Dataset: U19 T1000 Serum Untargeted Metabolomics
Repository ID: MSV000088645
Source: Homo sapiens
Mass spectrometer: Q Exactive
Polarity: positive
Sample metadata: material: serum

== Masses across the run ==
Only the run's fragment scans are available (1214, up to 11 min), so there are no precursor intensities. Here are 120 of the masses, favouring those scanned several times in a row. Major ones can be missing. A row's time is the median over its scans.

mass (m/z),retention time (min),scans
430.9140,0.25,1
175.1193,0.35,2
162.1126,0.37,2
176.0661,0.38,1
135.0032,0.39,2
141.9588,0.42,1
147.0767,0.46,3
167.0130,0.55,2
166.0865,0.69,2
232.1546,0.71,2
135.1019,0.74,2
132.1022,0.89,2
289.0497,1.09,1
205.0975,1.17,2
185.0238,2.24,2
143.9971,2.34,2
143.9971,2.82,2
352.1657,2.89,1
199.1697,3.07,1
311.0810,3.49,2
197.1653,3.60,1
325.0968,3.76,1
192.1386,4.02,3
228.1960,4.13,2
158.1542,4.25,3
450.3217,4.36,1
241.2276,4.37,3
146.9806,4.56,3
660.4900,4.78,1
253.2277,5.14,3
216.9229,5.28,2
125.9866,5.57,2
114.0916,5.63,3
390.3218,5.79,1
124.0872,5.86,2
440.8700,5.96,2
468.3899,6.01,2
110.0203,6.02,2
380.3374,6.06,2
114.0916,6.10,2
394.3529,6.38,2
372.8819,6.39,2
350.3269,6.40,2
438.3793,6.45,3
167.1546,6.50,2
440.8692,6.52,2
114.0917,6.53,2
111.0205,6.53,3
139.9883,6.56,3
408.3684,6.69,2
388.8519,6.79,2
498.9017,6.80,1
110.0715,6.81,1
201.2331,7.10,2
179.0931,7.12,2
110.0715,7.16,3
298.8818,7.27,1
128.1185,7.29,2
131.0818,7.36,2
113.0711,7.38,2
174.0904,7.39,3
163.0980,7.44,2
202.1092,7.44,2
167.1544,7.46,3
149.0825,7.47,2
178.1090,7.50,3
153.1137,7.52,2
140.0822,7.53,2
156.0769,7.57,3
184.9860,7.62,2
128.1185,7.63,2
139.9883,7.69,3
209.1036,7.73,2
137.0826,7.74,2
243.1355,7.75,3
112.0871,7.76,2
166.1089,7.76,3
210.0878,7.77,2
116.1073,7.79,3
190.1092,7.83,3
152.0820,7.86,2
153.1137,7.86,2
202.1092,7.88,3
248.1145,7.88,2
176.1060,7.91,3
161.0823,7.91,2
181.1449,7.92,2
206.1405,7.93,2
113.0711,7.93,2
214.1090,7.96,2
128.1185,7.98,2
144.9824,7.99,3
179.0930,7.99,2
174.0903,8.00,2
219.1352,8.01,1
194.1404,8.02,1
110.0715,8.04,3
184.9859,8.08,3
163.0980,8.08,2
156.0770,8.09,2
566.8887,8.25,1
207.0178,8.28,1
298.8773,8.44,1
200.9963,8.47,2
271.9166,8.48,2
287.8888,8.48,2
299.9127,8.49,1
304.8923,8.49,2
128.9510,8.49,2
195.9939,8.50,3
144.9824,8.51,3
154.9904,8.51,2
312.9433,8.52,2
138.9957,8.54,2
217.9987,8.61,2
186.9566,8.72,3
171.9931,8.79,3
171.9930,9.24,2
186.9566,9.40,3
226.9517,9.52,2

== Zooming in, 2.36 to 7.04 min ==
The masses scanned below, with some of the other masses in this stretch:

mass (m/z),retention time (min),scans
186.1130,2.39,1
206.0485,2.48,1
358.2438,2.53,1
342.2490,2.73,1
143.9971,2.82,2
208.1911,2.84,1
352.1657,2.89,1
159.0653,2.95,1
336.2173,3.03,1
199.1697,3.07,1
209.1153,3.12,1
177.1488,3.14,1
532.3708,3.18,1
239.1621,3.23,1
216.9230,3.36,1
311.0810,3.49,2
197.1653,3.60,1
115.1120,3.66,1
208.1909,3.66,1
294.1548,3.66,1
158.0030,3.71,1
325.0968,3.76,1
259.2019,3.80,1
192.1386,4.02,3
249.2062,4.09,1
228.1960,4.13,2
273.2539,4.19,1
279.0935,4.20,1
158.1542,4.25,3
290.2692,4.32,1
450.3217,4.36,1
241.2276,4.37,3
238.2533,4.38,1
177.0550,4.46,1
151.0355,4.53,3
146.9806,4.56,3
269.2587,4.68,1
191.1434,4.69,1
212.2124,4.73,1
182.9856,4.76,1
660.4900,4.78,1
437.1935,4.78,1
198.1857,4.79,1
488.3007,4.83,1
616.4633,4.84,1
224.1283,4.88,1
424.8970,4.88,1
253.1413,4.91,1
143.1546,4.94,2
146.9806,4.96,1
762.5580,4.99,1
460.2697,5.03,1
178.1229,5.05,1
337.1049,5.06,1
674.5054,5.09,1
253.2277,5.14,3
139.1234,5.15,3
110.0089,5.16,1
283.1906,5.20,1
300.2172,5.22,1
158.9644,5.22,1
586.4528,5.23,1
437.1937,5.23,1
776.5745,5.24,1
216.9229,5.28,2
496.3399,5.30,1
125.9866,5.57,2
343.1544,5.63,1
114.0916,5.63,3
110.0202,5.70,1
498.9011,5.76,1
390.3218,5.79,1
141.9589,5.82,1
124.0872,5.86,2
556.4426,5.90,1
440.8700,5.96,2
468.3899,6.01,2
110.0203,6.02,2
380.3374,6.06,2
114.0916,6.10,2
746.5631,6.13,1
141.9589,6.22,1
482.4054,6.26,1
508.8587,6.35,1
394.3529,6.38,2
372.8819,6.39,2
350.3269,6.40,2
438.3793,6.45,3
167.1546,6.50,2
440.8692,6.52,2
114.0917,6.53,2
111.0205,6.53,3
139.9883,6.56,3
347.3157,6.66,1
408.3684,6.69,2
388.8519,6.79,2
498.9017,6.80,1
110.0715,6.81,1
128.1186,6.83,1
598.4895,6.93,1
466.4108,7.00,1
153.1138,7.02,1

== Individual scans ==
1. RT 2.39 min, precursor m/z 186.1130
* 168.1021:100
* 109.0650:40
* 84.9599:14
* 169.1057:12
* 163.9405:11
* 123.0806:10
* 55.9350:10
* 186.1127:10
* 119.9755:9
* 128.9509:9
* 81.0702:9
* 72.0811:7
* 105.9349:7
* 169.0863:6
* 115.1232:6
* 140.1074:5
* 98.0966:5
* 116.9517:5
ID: C9H16NO3+; most likely C9H15NO3 as [M+H]+. No structure assigned. Confidence 0.76.
Assigned peaks:
  186.1127 C9H16NO3+ precursor
  169.0863 C9H13O3+ (loss of NH3)
  168.1021 C9H14NO2+ (loss of H2O)
  140.1074 C8H14NO+ (loss of CH2O2)
  123.0806 C8H11O+ (loss of CH5NO2)
  109.0650 C7H9O+ (loss of C2H7NO2)
  98.0966 C6H12N+ (loss of C3H4O3)
  81.0702 C6H9+
  72.0811 C4H10N+

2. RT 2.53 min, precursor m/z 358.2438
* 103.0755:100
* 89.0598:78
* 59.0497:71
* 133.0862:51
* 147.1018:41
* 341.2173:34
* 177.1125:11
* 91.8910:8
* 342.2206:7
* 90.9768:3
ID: Likely COCCOCCOCCOCCOCCOCCOCCO (C15H32O8, [M+NH4]+). Confidence 0.78. Likely class: Organooxygen compounds.
Assigned peaks:
  341.2173 C15H33O8+ (loss of NH3)
  177.1125 C8H17O4+
  147.1018 C7H15O3+ from *CCOCCOCCOC
  133.0862 C6H13O3+
  103.0755 C5H11O2+ from *CCOCCOC
  89.0598 C4H9O2+
  59.0497 C3H7O+
Structure candidates for C15H32O8 [M+NH4]+, most likely first:
  0.78 COCCOCCOCCOCCOCCOCCOCCO
  0.22 other

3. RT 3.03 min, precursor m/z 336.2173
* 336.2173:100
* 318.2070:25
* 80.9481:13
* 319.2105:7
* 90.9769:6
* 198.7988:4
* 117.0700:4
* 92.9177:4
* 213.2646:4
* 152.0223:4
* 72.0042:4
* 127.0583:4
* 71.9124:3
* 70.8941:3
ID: Ion formula probably C19H30NO4+.

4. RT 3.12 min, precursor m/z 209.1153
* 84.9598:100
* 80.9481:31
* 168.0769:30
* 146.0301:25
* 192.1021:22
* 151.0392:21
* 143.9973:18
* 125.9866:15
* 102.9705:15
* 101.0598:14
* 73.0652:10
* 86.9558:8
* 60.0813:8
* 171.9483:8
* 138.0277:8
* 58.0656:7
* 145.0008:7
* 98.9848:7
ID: Small ions: 168.0769 C7H10N3O2+, 101.0598 C5H9O2+, 73.0652 C4H9O+, 60.0813 C3H10N+, 58.0656 C3H8N+.

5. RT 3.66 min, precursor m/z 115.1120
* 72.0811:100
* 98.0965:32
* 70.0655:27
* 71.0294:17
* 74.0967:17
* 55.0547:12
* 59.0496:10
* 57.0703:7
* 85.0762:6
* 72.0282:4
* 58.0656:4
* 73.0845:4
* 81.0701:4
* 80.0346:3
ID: Precursor loses C4H8 to 59.0496. Small ions: 85.0762 C4H9N2+, 74.0967 C4H12N+, 72.0811 C4H10N+, 70.0655 C4H8N+, 59.0496 C3H7O+, 57.0703 C4H9+, 55.0547 C4H7+. Commonly read as 70.0655 (proline immonium), though other structures fit.

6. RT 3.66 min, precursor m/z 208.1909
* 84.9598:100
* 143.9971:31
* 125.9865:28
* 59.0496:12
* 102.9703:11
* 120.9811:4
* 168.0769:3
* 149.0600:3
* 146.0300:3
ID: C10H26NO3+; most likely C10H22O3 as [M+NH4]+. No structure assigned. Some main peaks are unassigned, so the spectrum may be mixed.

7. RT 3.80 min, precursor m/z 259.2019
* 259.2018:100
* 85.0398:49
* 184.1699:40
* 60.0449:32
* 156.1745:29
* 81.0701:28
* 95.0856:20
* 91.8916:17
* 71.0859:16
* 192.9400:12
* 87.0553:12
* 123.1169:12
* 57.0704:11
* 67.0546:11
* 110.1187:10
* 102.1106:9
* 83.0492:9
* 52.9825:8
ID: Ion formula probably C13H27N2O3+. Confidence 0.81.
Assigned peaks:
  259.2018 C13H27N2O3+ precursor
  184.1699 C11H22NO+ (loss of C2H5NO2)
  156.1745 C10H22N+
  123.1169 C9H15+
  95.0856 C7H11+
  87.0553 C3H7N2O+
  85.0398 C3H5N2O+
  83.0492 C5H7O+
  81.0701 C6H9+
  71.0859 C5H11+
  67.0546 C5H7+
  60.0449 C2H6NO+
  57.0704 C4H9+

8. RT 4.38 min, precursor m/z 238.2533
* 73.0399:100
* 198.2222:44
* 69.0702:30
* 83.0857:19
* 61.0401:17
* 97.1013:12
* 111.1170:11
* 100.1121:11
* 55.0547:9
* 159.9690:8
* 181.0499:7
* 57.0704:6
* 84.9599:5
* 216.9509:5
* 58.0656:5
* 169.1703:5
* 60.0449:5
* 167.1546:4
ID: Ion formula probably C16H32N+. Another ion of the same compound would help confirm this. Confidence 0.77.
Assigned peaks:
  198.2222 C13H28N+ (loss of C3H4)
  111.1170 C8H15+
  100.1121 C6H14N+
  97.1013 C7H13+
  83.0857 C6H11+
  69.0702 C5H9+
  58.0656 C3H8N+
  57.0704 C4H9+
  55.0547 C4H7+

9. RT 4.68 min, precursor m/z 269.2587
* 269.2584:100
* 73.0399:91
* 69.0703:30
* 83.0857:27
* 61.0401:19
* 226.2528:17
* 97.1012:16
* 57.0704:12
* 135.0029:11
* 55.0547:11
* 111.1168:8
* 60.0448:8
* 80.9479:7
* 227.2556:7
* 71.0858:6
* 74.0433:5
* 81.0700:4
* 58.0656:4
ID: C16H33N2O+; most likely C16H32N2O as [M+H]+. No structure assigned. Confidence 0.80.
Assigned peaks:
  269.2584 C16H33N2O+ precursor
  226.2528 C15H32N+ (loss of HNCO)
  111.1168 C8H15+
  97.1012 C7H13+
  83.0857 C6H11+
  81.0700 C6H9+
  73.0399 C2H5N2O+
  71.0858 C5H11+
  69.0703 C5H9+
  60.0448 C2H6NO+
  58.0656 C3H8N+
  57.0704 C4H9+
  55.0547 C4H7+

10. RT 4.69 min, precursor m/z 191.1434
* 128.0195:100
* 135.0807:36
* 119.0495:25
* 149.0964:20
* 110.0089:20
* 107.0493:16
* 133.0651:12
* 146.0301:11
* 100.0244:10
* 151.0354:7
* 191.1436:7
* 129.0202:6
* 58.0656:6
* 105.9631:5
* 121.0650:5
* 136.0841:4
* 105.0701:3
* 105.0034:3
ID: Ion formula probably C13H19O+. This spectrum alone may not be enough to confirm it. Some main peaks are unassigned, so the spectrum may be mixed.

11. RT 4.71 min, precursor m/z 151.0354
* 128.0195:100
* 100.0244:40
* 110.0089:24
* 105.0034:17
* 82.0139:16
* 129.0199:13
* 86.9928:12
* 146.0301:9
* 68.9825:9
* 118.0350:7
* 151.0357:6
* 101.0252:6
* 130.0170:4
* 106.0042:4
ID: Likely magnesium adduct ion: MgC5H7N2O2+. Confidence 0.79.

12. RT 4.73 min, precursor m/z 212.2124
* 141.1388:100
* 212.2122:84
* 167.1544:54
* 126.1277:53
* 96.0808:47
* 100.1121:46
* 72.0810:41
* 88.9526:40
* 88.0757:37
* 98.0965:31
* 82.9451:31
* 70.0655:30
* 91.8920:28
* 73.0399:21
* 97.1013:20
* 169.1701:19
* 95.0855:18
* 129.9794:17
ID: C12H26N3+; most likely C12H25N3 as [M+H]+. No structure assigned. Confidence 0.86.
Assigned peaks:
  212.2122 C12H26N3+ precursor
  169.1701 C10H21N2+ (loss of C2H5N)
  167.1544 C10H19N2+ (loss of C2H7N)
  141.1388 C8H17N2+ (loss of C4H9N)
  126.1277 C8H16N+ (loss of C4H10N2)
  100.1121 C6H14N+
  98.0965 C6H12N+
  97.1013 C7H13+
  96.0808 C6H10N+
  95.0855 C7H11+
  72.0810 C4H10N+
  70.0655 C4H8N+

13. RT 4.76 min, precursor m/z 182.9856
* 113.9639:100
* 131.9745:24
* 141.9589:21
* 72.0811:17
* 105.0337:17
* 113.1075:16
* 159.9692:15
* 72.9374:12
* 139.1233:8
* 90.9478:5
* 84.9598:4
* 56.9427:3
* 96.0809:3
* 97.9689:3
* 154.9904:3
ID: Likely inorganic or metal-containing ion. Confidence 0.80.

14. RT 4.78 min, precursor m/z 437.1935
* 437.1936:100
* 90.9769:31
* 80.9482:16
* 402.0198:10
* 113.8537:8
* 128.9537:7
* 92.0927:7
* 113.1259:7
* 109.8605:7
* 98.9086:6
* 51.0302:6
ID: Ion formula probably C24H30NaO6+. This scan alone may not settle the call.

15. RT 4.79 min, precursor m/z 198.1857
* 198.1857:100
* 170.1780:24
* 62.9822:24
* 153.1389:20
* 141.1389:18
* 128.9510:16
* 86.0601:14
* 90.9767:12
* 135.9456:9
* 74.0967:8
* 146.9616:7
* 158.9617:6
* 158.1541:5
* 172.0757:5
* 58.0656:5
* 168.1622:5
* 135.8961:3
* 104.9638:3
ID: Ion formula probably C12H24NO+. This spectrum alone may not be enough to confirm it. Some main peaks are unassigned, so the spectrum may be mixed.

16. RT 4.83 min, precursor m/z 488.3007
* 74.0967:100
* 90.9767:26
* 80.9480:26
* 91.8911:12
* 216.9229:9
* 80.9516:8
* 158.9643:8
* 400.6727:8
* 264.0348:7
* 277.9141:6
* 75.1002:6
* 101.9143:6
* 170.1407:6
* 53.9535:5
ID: Small ions: 170.1407 C7H16N5+, 74.0967 C4H12N+.

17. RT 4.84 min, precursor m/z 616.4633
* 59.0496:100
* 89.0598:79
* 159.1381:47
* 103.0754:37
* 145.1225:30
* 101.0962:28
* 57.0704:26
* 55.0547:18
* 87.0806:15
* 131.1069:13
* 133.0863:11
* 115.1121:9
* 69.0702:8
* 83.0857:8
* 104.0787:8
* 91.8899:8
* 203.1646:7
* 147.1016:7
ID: [M+NH4]+ of C30H62O11; a weak lead is CCCCCCCCCCOCCOCCOCCOCCOCCOCCOCCOCCOCCOCCO or something close to it. Confidence 0.51. Likely class: Organooxygen compounds.
Assigned peaks:
  203.1646 C11H23O3+
  159.1381 C9H19O2+
  147.1016 C7H15O3+
  145.1225 C8H17O2+
  133.0863 C6H13O3+
  131.1069 C7H15O2+
  115.1121 C7H15O+
  103.0754 C5H11O2+
  101.0962 C6H13O+
  89.0598 C4H9O2+
  87.0806 C5H11O+
  83.0857 C6H11+
  69.0702 C5H9+
  59.0496 C3H7O+
  57.0704 C4H9+
  55.0547 C4H7+

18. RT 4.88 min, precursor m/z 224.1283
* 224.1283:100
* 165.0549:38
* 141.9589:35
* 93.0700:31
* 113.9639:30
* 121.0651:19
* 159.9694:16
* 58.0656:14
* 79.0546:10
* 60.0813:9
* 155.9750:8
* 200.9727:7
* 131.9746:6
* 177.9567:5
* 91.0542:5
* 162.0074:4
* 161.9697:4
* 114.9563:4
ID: The ion is C12H18NO3+.

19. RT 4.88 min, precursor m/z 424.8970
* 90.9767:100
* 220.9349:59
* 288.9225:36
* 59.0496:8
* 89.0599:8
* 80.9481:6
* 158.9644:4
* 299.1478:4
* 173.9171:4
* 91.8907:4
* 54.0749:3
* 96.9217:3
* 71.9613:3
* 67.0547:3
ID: Small ions: 89.0599 C4H9O2+, 59.0496 C3H7O+.

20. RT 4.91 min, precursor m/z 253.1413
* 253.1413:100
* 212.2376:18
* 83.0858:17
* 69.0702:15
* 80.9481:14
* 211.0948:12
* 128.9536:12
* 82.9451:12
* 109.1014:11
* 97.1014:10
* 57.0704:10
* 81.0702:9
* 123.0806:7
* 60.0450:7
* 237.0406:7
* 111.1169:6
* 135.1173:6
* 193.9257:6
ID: C12H22NaO4+; most likely C12H22O4 as [M+Na]+. No structure assigned. This scan alone may not settle the call. Confidence 0.71.
Assigned peaks:
  253.1413 C12H22NaO4+ precursor
  211.0948 C9H16NaO4+ (loss of C3H6)
  135.1173 C10H15+
  123.0806 C8H11O+
  111.1169 C8H15+
  109.1014 C8H13+
  97.1014 C7H13+
  83.0858 C6H11+
  81.0702 C6H9+
  69.0702 C5H9+
  57.0704 C4H9+

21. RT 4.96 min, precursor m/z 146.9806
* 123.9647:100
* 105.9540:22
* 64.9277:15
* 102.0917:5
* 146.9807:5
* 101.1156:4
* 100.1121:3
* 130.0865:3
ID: Likely inorganic or metal-containing ion. Confidence 0.80.

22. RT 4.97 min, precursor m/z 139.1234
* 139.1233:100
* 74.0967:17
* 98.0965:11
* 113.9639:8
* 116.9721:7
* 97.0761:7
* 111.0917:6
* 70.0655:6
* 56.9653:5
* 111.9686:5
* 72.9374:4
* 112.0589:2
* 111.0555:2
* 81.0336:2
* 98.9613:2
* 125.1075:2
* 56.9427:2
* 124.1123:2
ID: Ion formula probably C8H15N2+. This spectrum alone may not be enough to confirm it. Confidence 0.73.
Assigned peaks:
  139.1233 C8H15N2+ precursor
  125.1075 C7H13N2+ (loss of CH2)
  111.0917 C6H11N2+ (loss of C2H4)
  98.0965 C6H12N+ (loss of C2H3N)
  97.0761 C5H9N2+ (loss of C3H6)
  74.0967 C4H12N+ (loss of C4H3N)
  70.0655 C4H8N+ (loss of C4H7N)

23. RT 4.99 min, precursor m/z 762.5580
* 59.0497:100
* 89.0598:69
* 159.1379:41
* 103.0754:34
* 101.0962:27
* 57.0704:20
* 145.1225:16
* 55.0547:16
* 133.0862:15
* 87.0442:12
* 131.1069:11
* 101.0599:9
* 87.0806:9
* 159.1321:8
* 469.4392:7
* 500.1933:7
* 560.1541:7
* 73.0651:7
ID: Ion formula probably C37H80NO14+. Confidence 0.84. Likely class: Organooxygen compounds.
Assigned peaks:
  159.1379 C9H19O2+
  145.1225 C8H17O2+
  133.0862 C6H13O3+
  131.1069 C7H15O2+
  103.0754 C5H11O2+
  101.0962 C6H13O+
  101.0599 C5H9O2+
  89.0598 C4H9O2+
  87.0806 C5H11O+
  87.0442 C4H7O2+
  73.0651 C4H9O+
  59.0497 C3H7O+
  57.0704 C4H9+
  55.0547 C4H7+

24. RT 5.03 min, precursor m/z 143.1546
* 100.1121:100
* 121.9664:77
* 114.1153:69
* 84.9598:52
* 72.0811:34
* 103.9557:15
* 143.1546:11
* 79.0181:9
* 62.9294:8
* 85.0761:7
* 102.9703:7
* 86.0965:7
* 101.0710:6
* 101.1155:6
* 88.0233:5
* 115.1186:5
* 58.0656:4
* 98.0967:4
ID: C8H19N2+; most likely C8H18N2 as [M+H]+. No structure assigned. Confidence 0.73.
Assigned peaks:
  143.1546 C8H19N2+ precursor
  100.1121 C6H14N+ (loss of C2H5N)
  86.0965 C5H12N+ (loss of C3H7N)
  85.0761 C4H9N2+ (loss of C4H10)
  72.0811 C4H10N+ (loss of C4H9N)
  58.0656 C3H8N+ (loss of C5H11N)

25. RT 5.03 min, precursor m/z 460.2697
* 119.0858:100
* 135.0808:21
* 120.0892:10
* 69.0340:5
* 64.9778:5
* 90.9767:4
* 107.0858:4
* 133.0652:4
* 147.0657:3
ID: Ion formula probably C26H38NO6+. This scan alone may not settle the call. Confidence 0.88.
Assigned peaks:
  135.0808 C9H11O+
  119.0858 C9H11+
  107.0858 C8H11+
  69.0340 C4H5O+

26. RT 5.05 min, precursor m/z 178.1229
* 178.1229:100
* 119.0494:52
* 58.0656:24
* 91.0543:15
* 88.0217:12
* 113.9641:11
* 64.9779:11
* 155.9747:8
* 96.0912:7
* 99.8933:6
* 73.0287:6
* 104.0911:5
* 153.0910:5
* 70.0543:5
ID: The ion is C11H16NO+. This scan alone may not settle the call. Confidence 0.98.
Assigned peaks:
  178.1229 C11H16NO+ precursor
  119.0494 C8H7O+ (loss of C3H9N)
  91.0543 C7H7+ (loss of C4H9NO)
  58.0656 C3H8N+
Structure candidates for C11H16NO [M]+, most likely first:
  0.23 trimethyl(phenacyl)azanium, C[N+](C)(C)CC(=O)c1ccccc1
  0.18 (2-formylphenyl)methyl-trimethylazanium, C[N+](C)(C)Cc1ccccc1C=O
  0.12 (3-formylphenyl)methyl-trimethylazanium, C[N+](C)(C)Cc1cccc(C=O)c1
  0.11 [(E)-2-(4-hydroxyphenyl)ethenyl]-trimethylazanium, C[N+](C)(C)C=Cc1ccc(O)cc1
  0.04 (4-formylphenyl)methyl-trimethylazanium, C[N+](C)(C)Cc1ccc(C=O)cc1
  0.32 other

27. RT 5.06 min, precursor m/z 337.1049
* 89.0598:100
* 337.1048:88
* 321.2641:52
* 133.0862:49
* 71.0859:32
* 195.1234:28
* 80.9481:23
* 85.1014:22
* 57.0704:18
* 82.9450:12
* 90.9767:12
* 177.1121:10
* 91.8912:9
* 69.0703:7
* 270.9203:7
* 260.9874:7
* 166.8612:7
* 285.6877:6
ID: Ion formula probably C18H18NaO5+. Another ion of the same compound would help confirm this. Confidence 0.82.
Assigned peaks:
  337.1048 C18H18NaO5+ precursor
  85.1014 C6H13+
  71.0859 C5H11+
  69.0703 C5H9+
  57.0704 C4H9+

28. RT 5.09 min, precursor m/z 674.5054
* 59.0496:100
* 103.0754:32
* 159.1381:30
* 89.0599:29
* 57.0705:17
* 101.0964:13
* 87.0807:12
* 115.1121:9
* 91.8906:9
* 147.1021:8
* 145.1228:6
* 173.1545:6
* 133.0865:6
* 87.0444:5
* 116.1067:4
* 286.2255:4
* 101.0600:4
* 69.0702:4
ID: C33H72NO12+; most likely C33H68O12 as [M+NH4]+. No structure assigned. Confidence 0.89. Likely class: Organooxygen compounds.
Assigned peaks:
  173.1545 C10H21O2+
  159.1381 C9H19O2+
  147.1021 C7H15O3+
  145.1228 C8H17O2+
  133.0865 C6H13O3+
  115.1121 C7H15O+
  103.0754 C5H11O2+
  101.0964 C6H13O+
  89.0599 C4H9O2+
  87.0807 C5H11O+
  87.0444 C4H7O2+
  59.0496 C3H7O+
  57.0705 C4H9+

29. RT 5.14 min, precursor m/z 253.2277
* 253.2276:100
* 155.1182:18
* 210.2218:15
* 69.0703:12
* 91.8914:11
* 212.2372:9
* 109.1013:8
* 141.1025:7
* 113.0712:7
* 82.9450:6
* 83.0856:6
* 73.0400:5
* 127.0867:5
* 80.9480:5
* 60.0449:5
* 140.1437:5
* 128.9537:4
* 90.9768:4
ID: Ion formula probably C15H29N2O+. This scan alone may not settle the call. Confidence 0.78.
Assigned peaks:
  253.2276 C15H29N2O+ precursor
  210.2218 C14H28N+ (loss of HNCO)
  155.1182 C8H15N2O+ (loss of C7H14)
  141.1025 C7H13N2O+
  140.1437 C9H18N+
  127.0867 C6H11N2O+
  113.0712 C5H9N2O+
  109.1013 C8H13+
  83.0856 C6H11+
  73.0400 C2H5N2O+
  69.0703 C5H9+
  60.0449 C2H6NO+

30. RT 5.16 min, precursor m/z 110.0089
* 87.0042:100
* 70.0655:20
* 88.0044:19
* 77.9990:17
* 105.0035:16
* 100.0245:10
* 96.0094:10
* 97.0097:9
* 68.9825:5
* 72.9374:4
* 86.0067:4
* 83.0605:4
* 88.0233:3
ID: Likely magnesium adduct ion: MgC3H4NO2+. Confidence 0.94.

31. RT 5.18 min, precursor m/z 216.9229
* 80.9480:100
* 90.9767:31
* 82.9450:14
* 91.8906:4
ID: Likely salt cluster ion: C2O2ClF3Na3+. Confidence 0.97.

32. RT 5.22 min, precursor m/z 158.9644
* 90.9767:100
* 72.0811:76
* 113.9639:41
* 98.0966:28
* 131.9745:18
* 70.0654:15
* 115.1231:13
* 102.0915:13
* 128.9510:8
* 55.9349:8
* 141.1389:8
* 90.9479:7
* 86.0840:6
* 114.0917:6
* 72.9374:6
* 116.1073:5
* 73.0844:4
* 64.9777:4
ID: Likely salt cluster ion. This scan alone may not settle the call. Confidence 0.78.

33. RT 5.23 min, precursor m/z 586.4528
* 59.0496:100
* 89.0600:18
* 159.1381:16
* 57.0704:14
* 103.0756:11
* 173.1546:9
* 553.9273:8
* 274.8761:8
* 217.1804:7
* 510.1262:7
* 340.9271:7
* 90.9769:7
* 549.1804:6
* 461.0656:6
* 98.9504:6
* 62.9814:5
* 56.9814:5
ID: C29H64NO10+; most likely C29H60O10 as [M+NH4]+. No structure assigned. Confidence 0.85. Likely class: Organooxygen compounds.
Assigned peaks:
  217.1804 C12H25O3+
  173.1546 C10H21O2+
  159.1381 C9H19O2+
  103.0756 C5H11O2+
  89.0600 C4H9O2+
  59.0496 C3H7O+
  57.0704 C4H9+

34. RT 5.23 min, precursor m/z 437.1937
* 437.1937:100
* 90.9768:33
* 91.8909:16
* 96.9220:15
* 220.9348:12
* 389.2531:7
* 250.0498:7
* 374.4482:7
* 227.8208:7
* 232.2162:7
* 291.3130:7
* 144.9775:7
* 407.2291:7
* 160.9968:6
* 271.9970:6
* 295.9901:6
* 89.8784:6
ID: Ion formula probably C24H30NaO6+. This scan alone may not settle the call.

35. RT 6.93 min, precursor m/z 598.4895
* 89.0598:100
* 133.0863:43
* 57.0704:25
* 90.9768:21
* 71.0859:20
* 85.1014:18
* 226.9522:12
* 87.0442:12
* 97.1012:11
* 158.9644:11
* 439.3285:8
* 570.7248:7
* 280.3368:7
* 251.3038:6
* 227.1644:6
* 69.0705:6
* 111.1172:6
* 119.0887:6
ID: [M+NH4]+ of C31H64O9; a weak lead is CCCCCCCCCCCCCCCOCCOCCOCCOCCOCCOCCOCCOCCO or something close to it. Confidence 0.59. Likely class: Organooxygen compounds.
Assigned peaks:
  439.3285 C22H47O8+
  227.1644 C13H23O3+
  111.1172 C8H15+
  97.1012 C7H13+
  87.0442 C4H7O2+
  85.1014 C6H13+
  71.0859 C5H11+
  69.0705 C5H9+
  57.0704 C4H9+

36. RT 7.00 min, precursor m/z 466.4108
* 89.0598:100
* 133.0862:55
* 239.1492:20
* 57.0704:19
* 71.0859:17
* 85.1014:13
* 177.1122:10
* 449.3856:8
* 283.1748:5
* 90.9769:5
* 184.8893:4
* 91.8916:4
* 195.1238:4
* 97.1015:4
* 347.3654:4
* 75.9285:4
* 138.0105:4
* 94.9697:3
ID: [M+NH4]+ of C25H52O6; a weak lead is CCCCCCCCCCCCCCCOCCOCCOCCOCCOCCO or something close to it. Confidence 0.54. Likely class: Organooxygen compounds.
Assigned peaks:
  449.3856 C25H53O6+ (loss of NH3)
  239.1492 C10H23O6+
  195.1238 C8H19O5+
  97.1015 C7H13+
  85.1014 C6H13+
  71.0859 C5H11+
  57.0704 C4H9+

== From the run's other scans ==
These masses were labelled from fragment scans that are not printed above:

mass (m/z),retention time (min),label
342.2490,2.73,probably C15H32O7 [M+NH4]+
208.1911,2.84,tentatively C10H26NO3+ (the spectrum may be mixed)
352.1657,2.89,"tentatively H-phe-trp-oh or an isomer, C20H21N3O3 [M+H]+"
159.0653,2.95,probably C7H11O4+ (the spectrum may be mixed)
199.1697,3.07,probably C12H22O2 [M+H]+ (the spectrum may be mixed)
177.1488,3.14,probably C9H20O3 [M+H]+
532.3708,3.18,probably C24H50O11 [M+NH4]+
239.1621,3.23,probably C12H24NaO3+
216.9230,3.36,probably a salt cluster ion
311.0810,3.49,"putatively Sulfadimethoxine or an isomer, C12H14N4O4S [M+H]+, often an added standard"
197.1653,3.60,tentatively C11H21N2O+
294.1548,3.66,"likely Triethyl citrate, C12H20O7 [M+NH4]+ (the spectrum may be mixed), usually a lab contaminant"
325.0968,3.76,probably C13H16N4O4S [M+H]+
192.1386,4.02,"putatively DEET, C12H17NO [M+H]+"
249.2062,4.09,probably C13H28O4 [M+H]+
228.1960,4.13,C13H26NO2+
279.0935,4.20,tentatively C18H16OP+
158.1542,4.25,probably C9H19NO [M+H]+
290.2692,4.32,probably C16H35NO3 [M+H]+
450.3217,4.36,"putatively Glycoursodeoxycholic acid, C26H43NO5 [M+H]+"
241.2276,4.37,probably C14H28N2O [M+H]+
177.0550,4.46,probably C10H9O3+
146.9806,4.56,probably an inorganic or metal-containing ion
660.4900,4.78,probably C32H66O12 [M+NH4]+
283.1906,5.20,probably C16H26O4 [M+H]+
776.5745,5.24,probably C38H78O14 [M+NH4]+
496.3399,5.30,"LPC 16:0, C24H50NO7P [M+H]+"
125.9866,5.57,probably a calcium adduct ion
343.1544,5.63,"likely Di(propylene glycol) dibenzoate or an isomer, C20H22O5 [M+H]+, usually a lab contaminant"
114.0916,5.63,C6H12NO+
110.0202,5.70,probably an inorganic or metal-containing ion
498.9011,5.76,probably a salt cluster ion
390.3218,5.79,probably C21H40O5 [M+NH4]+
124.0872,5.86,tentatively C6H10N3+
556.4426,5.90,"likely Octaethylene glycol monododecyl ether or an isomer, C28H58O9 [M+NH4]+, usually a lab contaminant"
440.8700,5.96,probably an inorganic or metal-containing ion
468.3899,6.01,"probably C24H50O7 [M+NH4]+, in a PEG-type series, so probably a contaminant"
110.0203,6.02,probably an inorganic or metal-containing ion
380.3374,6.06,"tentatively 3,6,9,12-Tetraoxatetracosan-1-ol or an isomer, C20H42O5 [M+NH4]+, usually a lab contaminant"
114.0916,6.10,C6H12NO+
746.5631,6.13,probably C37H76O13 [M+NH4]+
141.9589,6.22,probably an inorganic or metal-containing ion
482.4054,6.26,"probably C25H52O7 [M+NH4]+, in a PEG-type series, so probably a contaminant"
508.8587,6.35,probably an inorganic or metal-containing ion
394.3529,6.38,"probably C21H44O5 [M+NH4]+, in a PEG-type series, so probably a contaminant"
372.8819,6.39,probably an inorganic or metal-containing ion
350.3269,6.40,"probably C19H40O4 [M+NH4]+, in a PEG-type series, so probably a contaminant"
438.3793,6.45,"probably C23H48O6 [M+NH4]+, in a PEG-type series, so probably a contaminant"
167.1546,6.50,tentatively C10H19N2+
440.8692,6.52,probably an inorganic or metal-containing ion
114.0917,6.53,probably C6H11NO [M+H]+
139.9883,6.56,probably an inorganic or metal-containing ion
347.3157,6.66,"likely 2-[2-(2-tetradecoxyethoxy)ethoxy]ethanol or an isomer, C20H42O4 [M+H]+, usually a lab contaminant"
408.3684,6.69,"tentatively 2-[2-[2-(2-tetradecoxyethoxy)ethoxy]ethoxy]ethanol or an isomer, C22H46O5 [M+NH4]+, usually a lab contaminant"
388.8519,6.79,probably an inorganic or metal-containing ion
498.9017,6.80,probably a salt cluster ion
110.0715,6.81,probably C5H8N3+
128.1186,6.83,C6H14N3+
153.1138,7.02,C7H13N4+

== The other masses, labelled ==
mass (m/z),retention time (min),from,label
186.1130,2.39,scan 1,probably C9H15NO3 [M+H]+
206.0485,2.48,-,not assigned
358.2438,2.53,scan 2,"likely COCCOCCOCCOCCOCCOCCOCCO, C15H32O8 [M+NH4]+, usually a lab contaminant"
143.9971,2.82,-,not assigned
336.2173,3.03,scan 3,tentatively C19H30NO4+
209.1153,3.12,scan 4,not assigned
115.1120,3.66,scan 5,not assigned
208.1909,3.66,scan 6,probably C10H22O3 [M+NH4]+ (the spectrum may be mixed)
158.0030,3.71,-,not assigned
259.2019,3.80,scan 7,tentatively C13H27N2O3+
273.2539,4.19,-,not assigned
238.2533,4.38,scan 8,tentatively C16H32N+
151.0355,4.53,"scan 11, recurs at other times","probably a magnesium adduct ion (perhaps background, or a peak's tail)"
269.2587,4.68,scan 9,probably C16H32N2O [M+H]+
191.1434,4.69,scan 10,tentatively C13H19O+ (the spectrum may be mixed)
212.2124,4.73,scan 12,probably C12H25N3 [M+H]+
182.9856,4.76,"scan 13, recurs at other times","probably an inorganic or metal-containing ion (perhaps background, or a peak's tail)"
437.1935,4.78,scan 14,tentatively C24H30NaO6+
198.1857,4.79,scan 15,tentatively C12H24NO+ (the spectrum may be mixed)
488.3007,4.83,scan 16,not assigned
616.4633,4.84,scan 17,"tentatively CCCCCCCCCCOCCOCCOCCOCCOCCOCCOCCOCCOCCOCCO or an isomer, C30H62O11 [M+NH4]+, usually a lab contaminant"
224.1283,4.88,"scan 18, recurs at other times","probably C12H18NO3+ (perhaps background, or a peak's tail)"
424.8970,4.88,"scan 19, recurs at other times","not assigned (perhaps background, or a peak's tail)"
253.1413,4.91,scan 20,probably C12H22O4 [M+Na]+
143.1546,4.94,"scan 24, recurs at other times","probably C8H18N2 [M+H]+ (perhaps background, or a peak's tail)"
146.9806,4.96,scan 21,probably an inorganic or metal-containing ion
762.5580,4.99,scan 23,tentatively C37H80NO14+
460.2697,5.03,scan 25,tentatively C26H38NO6+
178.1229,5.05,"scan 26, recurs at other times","probably C11H16NO+ (perhaps background, or a peak's tail)"
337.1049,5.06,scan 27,tentatively C18H18NaO5+
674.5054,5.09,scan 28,probably C33H68O12 [M+NH4]+
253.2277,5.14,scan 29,tentatively C15H29N2O+
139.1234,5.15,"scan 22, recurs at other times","tentatively C8H15N2+ (perhaps background, or a peak's tail)"
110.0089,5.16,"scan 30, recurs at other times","probably a magnesium adduct ion (perhaps background, or a peak's tail)"
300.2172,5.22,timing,probably [M+NH4]+ of the molecule that gives 283.1906 (C16H26O4)
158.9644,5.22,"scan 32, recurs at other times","probably a salt cluster ion (perhaps background, or a peak's tail)"
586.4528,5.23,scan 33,probably C29H60O10 [M+NH4]+
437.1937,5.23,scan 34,tentatively C24H30NaO6+
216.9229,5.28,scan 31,probably a salt cluster ion
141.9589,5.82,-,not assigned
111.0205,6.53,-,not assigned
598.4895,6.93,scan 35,"tentatively CCCCCCCCCCCCCCCOCCOCCOCCOCCOCCOCCOCCOCCO or an isomer, C31H64O9 [M+NH4]+, usually a lab contaminant"
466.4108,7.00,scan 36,"tentatively CCCCCCCCCCCCCCCOCCOCCOCCOCCOCCO or an isomer, C25H52O6 [M+NH4]+, usually a lab contaminant"

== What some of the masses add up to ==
- At 5.20 min, 2 masses probably come from one molecule, C16H26O4: 283.1906 [M+H]+ and 300.2172 [M+NH4]+.